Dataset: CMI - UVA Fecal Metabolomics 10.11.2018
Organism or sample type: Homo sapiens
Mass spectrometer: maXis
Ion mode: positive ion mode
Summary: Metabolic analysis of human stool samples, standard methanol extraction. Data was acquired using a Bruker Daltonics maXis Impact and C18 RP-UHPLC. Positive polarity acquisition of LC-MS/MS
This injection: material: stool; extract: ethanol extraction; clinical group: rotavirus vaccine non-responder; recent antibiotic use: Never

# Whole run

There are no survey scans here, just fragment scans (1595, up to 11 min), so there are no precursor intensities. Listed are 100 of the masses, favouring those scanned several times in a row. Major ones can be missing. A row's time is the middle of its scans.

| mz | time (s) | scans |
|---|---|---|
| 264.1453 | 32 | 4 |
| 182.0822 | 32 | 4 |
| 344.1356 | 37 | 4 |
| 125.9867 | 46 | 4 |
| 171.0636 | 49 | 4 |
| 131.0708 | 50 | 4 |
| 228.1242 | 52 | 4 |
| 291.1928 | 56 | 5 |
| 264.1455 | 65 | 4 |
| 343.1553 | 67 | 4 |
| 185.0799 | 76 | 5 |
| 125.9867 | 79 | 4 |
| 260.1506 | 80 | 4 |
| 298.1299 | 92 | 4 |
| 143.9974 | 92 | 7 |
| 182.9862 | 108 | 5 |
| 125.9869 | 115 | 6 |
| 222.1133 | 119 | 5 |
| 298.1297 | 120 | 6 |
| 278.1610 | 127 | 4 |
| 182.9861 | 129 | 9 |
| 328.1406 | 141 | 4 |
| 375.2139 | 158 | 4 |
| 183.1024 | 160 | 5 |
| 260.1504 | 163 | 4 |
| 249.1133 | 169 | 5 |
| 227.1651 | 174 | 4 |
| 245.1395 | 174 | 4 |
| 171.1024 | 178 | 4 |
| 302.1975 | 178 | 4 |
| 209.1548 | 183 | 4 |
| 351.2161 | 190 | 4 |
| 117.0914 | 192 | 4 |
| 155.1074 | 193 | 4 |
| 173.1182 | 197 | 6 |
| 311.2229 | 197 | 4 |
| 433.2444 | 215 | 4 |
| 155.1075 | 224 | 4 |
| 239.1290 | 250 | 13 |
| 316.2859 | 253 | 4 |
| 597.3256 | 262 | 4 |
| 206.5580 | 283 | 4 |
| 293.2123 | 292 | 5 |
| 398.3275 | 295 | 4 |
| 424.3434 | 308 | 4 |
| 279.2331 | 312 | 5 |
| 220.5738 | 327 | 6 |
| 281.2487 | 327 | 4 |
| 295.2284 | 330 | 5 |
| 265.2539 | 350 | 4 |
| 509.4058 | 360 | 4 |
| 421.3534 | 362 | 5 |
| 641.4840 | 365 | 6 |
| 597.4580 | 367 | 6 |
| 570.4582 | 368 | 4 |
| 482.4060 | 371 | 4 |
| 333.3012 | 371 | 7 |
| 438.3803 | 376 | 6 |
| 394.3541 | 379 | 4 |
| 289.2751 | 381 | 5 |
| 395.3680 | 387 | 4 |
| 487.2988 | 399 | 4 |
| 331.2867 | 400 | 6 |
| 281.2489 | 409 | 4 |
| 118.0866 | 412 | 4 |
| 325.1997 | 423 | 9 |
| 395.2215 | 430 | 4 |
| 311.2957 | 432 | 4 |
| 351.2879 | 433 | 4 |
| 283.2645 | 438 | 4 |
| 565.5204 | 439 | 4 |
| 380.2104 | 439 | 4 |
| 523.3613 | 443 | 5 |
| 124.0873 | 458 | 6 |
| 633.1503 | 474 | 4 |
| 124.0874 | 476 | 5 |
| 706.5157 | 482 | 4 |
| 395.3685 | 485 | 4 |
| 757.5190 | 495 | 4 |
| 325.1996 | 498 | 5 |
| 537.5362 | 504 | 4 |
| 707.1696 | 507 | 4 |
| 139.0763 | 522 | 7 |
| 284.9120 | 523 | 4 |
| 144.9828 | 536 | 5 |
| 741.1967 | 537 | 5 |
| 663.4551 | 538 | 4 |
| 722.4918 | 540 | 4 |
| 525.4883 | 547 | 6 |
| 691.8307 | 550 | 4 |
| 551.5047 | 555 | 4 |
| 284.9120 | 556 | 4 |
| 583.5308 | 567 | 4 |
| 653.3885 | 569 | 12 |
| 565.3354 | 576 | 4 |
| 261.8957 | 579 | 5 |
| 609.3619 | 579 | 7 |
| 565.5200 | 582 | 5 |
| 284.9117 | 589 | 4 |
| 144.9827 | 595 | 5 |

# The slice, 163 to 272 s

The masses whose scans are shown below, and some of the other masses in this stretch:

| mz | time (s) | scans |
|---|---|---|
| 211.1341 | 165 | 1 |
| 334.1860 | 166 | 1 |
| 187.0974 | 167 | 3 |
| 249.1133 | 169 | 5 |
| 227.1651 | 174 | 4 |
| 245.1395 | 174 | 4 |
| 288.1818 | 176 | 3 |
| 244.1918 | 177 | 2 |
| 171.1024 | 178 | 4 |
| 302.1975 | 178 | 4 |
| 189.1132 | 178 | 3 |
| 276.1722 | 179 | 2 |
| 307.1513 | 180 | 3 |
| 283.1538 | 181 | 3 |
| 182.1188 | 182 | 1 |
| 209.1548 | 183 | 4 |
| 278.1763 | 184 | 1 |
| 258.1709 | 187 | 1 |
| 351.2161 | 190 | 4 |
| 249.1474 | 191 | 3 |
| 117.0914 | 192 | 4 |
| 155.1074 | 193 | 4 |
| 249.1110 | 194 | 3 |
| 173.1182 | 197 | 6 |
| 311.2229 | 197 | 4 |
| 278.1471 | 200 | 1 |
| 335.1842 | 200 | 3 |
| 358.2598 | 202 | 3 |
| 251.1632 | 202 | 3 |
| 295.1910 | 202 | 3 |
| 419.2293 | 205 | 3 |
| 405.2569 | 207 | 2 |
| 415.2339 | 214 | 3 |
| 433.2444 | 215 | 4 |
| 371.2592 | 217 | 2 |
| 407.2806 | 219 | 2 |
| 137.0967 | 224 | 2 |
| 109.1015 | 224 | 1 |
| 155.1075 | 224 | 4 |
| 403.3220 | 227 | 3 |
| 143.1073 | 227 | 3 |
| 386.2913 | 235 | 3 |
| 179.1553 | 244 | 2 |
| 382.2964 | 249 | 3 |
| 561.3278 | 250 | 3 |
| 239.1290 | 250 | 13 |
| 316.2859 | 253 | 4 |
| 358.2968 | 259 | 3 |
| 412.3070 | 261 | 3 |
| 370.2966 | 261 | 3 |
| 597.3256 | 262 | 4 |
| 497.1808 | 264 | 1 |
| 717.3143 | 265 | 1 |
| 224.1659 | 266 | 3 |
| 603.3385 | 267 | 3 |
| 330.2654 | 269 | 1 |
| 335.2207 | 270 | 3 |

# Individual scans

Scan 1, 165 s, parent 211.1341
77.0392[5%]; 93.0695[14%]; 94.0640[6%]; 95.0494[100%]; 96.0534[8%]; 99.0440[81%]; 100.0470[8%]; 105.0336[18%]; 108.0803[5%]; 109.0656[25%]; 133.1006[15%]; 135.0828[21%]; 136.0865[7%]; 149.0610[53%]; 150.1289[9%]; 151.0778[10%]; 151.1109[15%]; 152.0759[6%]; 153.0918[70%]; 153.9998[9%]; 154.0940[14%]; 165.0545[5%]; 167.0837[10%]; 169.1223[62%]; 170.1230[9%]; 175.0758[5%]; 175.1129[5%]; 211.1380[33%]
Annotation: Likely formula C12H18O3 ([M+H]+, ion C12H19O3+). Estimated probability 0.90.
Annotated peaks:
  175.1129 = C12H15O+ loss of 2 H2O
  169.1223 = C10H17O2+ loss of C2H2O
  153.0918 = C9H13O2+ loss of C3H6O
  149.0610 = C9H9O2+
  133.1006 = C10H13+ loss of C2H6O3
  109.0656 = C7H9O+
  105.0336 = C7H5O+
  99.0440 = C5H7O2+
  95.0494 = C6H7O+
  93.0695 = C7H9+
  77.0392 = C6H5+

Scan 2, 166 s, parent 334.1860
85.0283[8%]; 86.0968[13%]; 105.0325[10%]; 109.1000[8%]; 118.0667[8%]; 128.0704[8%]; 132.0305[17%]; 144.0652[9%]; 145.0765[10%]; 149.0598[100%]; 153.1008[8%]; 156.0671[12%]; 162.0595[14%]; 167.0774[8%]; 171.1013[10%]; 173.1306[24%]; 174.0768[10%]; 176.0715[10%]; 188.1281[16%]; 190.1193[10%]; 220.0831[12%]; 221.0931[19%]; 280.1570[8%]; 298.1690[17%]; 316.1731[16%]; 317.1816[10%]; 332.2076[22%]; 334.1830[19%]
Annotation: Neutral losses: C6H10O4 to 188.1281. By mass alone: 145.0765 C9H9N2+, 144.0652 C6H10NO3+, 86.0968 C5H12N+, 85.0283 C4H5O2+.

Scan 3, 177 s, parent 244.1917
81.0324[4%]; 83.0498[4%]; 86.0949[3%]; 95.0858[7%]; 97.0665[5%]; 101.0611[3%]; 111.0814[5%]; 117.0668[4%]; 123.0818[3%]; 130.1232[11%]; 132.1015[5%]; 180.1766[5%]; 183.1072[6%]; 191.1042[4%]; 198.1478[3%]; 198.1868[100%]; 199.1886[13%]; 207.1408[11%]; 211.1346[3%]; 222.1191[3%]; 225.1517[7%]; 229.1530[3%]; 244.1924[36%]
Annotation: Likely formula C13H25NO3 ([M+H]+, ion C13H26NO3+).

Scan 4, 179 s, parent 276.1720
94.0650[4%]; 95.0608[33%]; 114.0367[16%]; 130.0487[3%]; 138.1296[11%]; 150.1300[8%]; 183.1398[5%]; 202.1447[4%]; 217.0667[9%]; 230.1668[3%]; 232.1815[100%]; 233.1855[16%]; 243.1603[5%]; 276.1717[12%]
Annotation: Tentative composition C15H22N3O2+. This scan alone may not settle the call. Estimated probability 0.75.
Annotated peaks:
  276.1717 = precursor
  232.1815 = C14H22N3+ loss of CO2
  95.0608 = C5H7N2+
  94.0650 = C6H8N+

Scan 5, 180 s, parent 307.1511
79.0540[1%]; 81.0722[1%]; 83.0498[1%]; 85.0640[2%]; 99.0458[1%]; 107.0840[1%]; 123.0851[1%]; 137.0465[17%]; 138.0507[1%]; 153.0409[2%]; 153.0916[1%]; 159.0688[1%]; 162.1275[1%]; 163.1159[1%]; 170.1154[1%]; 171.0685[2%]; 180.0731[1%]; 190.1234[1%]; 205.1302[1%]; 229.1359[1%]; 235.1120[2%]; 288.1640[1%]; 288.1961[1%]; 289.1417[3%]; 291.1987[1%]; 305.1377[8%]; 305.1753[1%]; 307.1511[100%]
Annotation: Tentative composition C15H24NaO5+. This scan alone may not settle the call.

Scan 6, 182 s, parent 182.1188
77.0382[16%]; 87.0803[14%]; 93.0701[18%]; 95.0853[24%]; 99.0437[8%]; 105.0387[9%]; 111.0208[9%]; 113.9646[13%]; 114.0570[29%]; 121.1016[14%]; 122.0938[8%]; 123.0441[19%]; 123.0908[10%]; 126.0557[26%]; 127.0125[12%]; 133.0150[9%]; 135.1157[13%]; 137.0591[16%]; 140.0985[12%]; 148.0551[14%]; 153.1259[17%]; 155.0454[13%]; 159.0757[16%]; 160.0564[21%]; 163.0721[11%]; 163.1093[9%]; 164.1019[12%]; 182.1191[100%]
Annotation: Tentative composition C10H16NO2+.

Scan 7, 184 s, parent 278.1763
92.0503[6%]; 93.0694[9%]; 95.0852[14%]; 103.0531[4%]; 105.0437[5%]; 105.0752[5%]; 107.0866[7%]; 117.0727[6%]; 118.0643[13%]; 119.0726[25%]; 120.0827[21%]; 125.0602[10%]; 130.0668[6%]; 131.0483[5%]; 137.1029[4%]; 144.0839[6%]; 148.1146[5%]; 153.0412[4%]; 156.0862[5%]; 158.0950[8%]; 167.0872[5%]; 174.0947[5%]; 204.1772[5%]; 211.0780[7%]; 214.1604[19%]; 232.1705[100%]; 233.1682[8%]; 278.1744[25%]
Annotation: Neutral losses: CH2O2 to 232.1705, CH2O2 + H2O to 214.1604. Tentative formulas, best first: C16H24NO3+ 0.93. The first would be C16H23NO3 as [M+H]+. Under C16H24NO3+: fragments: 232.1705 C15H22NO+, 214.1604 C15H20N+, 125.0602 C7H9O2+, 107.0866 C8H11+, 95.0852 C7H11+, 93.0694 C7H9+, 92.0503 C6H6N+.

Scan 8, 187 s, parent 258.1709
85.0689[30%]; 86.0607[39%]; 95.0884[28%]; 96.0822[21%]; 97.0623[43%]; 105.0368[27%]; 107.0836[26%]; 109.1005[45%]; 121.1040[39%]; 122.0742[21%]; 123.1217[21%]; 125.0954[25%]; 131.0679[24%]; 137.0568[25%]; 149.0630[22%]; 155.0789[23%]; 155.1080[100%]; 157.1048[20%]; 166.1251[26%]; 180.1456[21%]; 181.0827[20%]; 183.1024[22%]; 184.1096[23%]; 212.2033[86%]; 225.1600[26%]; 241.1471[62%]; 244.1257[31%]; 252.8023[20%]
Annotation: Tentative composition C13H24NO4+. Some main peaks are unassigned, so the spectrum may be mixed.

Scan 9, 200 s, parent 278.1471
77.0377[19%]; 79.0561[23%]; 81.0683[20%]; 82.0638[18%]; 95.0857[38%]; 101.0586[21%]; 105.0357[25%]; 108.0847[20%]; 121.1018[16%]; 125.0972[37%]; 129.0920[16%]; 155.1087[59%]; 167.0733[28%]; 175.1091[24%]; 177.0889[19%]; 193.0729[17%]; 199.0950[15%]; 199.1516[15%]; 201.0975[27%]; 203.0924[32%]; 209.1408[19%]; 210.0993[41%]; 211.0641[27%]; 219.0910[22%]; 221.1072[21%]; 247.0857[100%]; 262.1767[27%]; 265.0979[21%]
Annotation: By mass alone: 129.0920 C7H13O2+, 121.1018 C9H13+, 95.0857 C7H11+.

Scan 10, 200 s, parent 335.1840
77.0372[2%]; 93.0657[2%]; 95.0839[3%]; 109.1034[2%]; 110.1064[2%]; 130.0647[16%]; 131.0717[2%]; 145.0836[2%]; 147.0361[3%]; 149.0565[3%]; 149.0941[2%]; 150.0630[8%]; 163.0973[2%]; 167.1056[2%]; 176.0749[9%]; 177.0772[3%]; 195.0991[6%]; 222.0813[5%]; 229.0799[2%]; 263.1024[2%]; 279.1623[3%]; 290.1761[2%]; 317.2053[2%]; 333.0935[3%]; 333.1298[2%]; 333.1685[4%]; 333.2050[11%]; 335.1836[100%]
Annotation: Tentative composition C17H28NaO5+. Another ion of the same compound would help confirm this.

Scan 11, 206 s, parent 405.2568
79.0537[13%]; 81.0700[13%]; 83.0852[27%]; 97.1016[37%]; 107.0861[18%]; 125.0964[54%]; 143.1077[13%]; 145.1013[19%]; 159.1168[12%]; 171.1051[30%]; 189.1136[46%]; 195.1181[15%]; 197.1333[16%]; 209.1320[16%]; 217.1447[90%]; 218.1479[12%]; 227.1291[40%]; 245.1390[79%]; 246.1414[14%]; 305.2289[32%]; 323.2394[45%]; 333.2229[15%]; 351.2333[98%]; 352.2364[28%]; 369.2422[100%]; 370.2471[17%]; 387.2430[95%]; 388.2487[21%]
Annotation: By mass alone: 159.1168 C12H15+, 145.1013 C11H13+, 143.1077 C8H15O2+, 125.0964 C8H13O+, 107.0861 C8H11+, 97.1016 C7H13+, 83.0852 C6H11+, 81.0700 C6H9+, 79.0537 C6H7+.

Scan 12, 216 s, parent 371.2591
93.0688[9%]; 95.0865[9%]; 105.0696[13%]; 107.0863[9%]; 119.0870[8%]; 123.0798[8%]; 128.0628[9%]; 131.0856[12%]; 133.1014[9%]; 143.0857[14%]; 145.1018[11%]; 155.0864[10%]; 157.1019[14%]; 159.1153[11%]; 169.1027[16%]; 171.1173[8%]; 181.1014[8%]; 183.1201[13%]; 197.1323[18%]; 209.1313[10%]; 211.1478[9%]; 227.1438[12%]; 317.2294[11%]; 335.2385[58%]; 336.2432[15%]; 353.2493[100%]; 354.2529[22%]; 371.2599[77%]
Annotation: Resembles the [M+H-H2O]+ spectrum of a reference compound (CC(CCC(=O)O)C1CCC2C3CC(=O)C4CC(O)CCC4(C)C3CCC12C, m/z 373.2737); the precursor differs by -H2. Ion formula C24H35O3+. The formula is firmer than the structure.
Annotated peaks:
  371.2599 = precursor
  353.2493 = C24H33O2+ loss of H2O
  335.2385 = C24H31O+ loss of 2 H2O
  227.1438 = C16H19O+
  211.1478 = C16H19+
  197.1323 = C15H17+
  181.1014 = C14H13+
  171.1173 = C13H15+
  157.1019 = C12H13+
  155.0864 = C12H11+
  145.1018 = C11H13+
  143.0857 = C11H11+
  133.1014 = C10H13+
  131.0856 = C10H11+
  107.0863 = C8H11+
  105.0696 = C8H9+
  95.0865 = C7H11+

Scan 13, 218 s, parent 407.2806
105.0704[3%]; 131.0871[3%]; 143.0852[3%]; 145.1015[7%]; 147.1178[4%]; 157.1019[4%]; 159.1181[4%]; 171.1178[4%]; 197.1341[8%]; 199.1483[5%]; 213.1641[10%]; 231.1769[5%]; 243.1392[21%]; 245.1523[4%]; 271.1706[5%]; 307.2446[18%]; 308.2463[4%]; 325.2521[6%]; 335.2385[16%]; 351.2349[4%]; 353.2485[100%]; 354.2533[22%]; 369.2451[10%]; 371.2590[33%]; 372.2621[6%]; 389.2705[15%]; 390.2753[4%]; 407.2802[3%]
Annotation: Level 3: C24H38O5 | [M+H]+ | 3-alpha-7-beta-12-keto or isomer | CC(CCC(=O)O)C1CCC2C3C(O)CC4CC(O)CCC4(C)C3CC(=O)C12C.
Annotated peaks:
  407.2802 = precursor
  389.2705 = C24H37O4+ loss of H2O
  371.2590 = C24H35O3+ loss of 2 H2O
  353.2485 = C24H33O2+ loss of 3 H2O
  335.2385 = C24H31O+
  325.2521 = C23H33O+
  213.1641 = C16H21+
  199.1483 = C15H19+
  171.1178 = C13H15+
  159.1181 = C12H15+
  157.1019 = C12H13+
  147.1178 = C11H15+
  145.1015 = C11H13+
  143.0852 = C11H11+
  105.0704 = C8H9+

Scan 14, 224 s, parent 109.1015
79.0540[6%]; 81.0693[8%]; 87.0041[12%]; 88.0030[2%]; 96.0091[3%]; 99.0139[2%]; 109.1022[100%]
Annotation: Ion formula C8H13+; adduct and structure open. This scan alone may not settle the call.

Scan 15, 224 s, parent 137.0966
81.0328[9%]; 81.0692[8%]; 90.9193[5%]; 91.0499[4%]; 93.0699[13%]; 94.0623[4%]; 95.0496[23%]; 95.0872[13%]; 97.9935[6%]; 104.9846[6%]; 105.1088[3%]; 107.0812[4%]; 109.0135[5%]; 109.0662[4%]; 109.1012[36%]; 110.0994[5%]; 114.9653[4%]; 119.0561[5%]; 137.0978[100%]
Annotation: Ion formula C9H13O+; adduct and structure open. This scan alone may not settle the call. Estimated probability 0.98.
Annotated peaks:
  137.0978 = precursor
  109.1012 = C8H13+ loss of CO
  95.0496 = C6H7O+ loss of C3H6
  93.0699 = C7H9+ loss of C2H4O
  81.0692 = C6H9+ loss of C3H4O
  81.0328 = C5H5O+ loss of C4H8

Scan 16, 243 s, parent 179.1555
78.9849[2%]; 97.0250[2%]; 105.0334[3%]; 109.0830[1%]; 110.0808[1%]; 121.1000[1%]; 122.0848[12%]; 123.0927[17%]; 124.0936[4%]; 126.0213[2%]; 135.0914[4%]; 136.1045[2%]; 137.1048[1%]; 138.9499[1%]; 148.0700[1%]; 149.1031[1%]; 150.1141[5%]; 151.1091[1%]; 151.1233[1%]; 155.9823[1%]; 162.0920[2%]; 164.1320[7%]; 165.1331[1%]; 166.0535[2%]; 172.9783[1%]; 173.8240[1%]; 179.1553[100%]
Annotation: Likely formula C11H18N2 ([M+H]+, ion C11H19N2+). Estimated probability 0.83.
Possible structures for C11H18N2 [M+H]+ (probability):
  Cc1cnc(C)c(CCC(C)C)n1, p=0.20
  N-butyl-2,6-dimethylpyridin-4-amine, CCCCNc1cc(C)nc(C)c1, p=0.04
  CCC(C)c1cnc(C(C)C)cn1, p=0.04
  other, p=0.72
Annotated peaks:
  179.1553 = precursor
  164.1320 = C10H16N2+•
  151.1233 = C9H15N2+ loss of C2H4
  135.0914 = C8H11N2+ loss of C3H8
  123.0927 = C7H11N2+ loss of C4H8
  122.0848 = C7H10N2+•

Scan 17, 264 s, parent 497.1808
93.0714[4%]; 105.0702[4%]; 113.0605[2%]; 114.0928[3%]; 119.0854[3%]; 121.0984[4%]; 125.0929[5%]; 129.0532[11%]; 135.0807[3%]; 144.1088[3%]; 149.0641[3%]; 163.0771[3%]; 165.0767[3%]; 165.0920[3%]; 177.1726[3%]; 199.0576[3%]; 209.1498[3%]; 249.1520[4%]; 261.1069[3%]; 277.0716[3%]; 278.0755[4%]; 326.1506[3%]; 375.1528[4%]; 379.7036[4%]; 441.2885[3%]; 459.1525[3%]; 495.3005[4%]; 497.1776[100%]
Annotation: Tentative composition C25H30NaO9+. This scan alone may not settle the call.

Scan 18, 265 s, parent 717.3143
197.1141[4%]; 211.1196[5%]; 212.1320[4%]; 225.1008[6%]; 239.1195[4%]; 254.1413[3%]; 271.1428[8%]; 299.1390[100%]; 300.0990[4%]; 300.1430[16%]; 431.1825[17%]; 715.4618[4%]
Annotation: Tentative composition C38H45N4O10+. Estimated probability 0.58.
Possible structures for C38H44N4O10 [M+H]+ (probability):
  C=CC1=C(C)C(=Cc2[nH]c(Cc3[nH]c(C=C4NC(=O)C(C)=C4C=C)c(C)c3CCC(=O)O)c(CCC(=O)OC3OCC(O)C(O)C3O)c2C)NC1=O, p=0.38
  other, p=0.62
Annotated peaks:
  431.1825 = C22H27N2O7+
  300.0990 = C15H14N3O4+
  299.1390 = C17H19N2O3+
  211.1196 = C9H15N4O2+
  197.1141 = C6H17N2O5+

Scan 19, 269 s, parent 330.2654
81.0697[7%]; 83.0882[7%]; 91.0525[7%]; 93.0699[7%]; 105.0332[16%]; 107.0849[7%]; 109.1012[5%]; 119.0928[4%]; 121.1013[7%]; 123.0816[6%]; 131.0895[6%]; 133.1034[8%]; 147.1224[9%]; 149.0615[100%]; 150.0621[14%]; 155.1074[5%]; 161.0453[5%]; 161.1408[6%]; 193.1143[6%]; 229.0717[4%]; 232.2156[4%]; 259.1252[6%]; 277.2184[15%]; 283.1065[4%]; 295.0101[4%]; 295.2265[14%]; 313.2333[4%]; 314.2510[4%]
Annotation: Ion formula C18H36NO4+; adduct and structure open. Some main peaks are unassigned, so the spectrum may be mixed.

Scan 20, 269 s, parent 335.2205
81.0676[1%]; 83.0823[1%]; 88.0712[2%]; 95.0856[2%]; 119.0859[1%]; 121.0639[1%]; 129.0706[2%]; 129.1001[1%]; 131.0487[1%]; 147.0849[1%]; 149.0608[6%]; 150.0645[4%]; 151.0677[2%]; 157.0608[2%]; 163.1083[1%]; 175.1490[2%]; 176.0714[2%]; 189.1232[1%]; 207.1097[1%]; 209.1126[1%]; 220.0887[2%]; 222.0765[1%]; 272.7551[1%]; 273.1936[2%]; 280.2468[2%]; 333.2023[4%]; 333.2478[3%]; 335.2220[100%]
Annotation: Tentative composition C18H32NaO4+.

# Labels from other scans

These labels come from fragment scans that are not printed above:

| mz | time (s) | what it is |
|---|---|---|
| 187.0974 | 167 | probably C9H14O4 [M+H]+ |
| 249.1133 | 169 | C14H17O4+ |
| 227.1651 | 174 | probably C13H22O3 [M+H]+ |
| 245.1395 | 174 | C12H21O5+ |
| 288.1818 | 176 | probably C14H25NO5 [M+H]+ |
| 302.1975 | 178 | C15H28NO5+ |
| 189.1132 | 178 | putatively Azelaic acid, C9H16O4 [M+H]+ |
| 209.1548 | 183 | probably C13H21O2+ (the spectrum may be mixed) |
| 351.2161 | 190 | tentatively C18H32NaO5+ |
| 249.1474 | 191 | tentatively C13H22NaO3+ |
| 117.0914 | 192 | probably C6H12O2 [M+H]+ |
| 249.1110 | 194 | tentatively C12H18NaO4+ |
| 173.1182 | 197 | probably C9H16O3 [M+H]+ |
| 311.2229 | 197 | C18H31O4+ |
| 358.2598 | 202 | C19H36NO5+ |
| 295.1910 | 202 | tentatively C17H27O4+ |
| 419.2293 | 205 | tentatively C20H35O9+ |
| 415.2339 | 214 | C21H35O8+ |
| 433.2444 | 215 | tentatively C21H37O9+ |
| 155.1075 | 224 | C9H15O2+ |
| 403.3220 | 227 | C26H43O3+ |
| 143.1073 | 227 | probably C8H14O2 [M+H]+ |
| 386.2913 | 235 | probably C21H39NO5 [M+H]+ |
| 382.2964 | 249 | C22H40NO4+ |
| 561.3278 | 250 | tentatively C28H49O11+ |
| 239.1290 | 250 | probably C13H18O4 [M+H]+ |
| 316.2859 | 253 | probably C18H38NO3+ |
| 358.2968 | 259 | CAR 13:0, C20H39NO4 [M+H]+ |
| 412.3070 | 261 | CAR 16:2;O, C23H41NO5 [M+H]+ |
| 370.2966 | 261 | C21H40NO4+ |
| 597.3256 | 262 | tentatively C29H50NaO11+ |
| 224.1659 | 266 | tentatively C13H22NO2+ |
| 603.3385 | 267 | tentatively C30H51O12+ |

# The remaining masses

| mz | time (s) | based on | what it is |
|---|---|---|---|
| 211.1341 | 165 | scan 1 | probably C12H18O3 [M+H]+ |
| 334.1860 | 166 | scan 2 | unknown |
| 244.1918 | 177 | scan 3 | probably C13H25NO3 [M+H]+ |
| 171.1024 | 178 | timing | probably [M+H-H2O]+ of the molecule that gives 189.1132 (putatively Azelaic acid) |
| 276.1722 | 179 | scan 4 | tentatively C15H22N3O2+ |
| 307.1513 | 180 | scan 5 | tentatively C15H24NaO5+ |
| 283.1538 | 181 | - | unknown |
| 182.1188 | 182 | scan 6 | tentatively C10H16NO2+ |
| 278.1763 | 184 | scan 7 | unknown |
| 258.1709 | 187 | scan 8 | tentatively C13H24NO4+ (the spectrum may be mixed) |
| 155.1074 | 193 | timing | probably [M+H-H2O]+ of the molecule that gives 173.1182 (C9H16O3) |
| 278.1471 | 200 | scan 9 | unknown |
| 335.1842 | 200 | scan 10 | tentatively C17H28NaO5+ |
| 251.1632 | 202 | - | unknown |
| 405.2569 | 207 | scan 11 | unknown |
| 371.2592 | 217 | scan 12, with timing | probably [M+H-2H2O]+ of the molecule that gives 407.2806 (tentatively 3-alpha-7-beta-12-keto or an isomer) |
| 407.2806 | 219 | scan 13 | tentatively 3-alpha-7-beta-12-keto or an isomer, C24H38O5 [M+H]+ |
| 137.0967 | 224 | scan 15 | probably C9H13O+ |
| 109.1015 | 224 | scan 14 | probably C8H13+ |
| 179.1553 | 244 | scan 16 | probably C11H18N2 [M+H]+ |
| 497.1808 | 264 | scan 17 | tentatively C25H30NaO9+ |
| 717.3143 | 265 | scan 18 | tentatively C38H45N4O10+ |
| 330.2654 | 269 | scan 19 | probably C18H36NO4+ (the spectrum may be mixed) |
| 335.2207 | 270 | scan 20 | tentatively C18H32NaO4+ |

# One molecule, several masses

- At 178 s, 2 masses probably come from one molecule, putatively Azelaic acid (C9H16O4): 189.1132 [M+H]+ and 171.1024 [M+H-H2O]+.
- At 197 s, 2 masses probably come from one molecule, C9H16O3: 173.1182 [M+H]+ and 155.1074 [M+H-H2O]+.
- At 219 s, 2 masses probably come from one molecule, tentatively 3-alpha-7-beta-12-keto or an isomer (C24H38O5): 407.2806 [M+H]+ and 371.2592 [M+H-2H2O]+.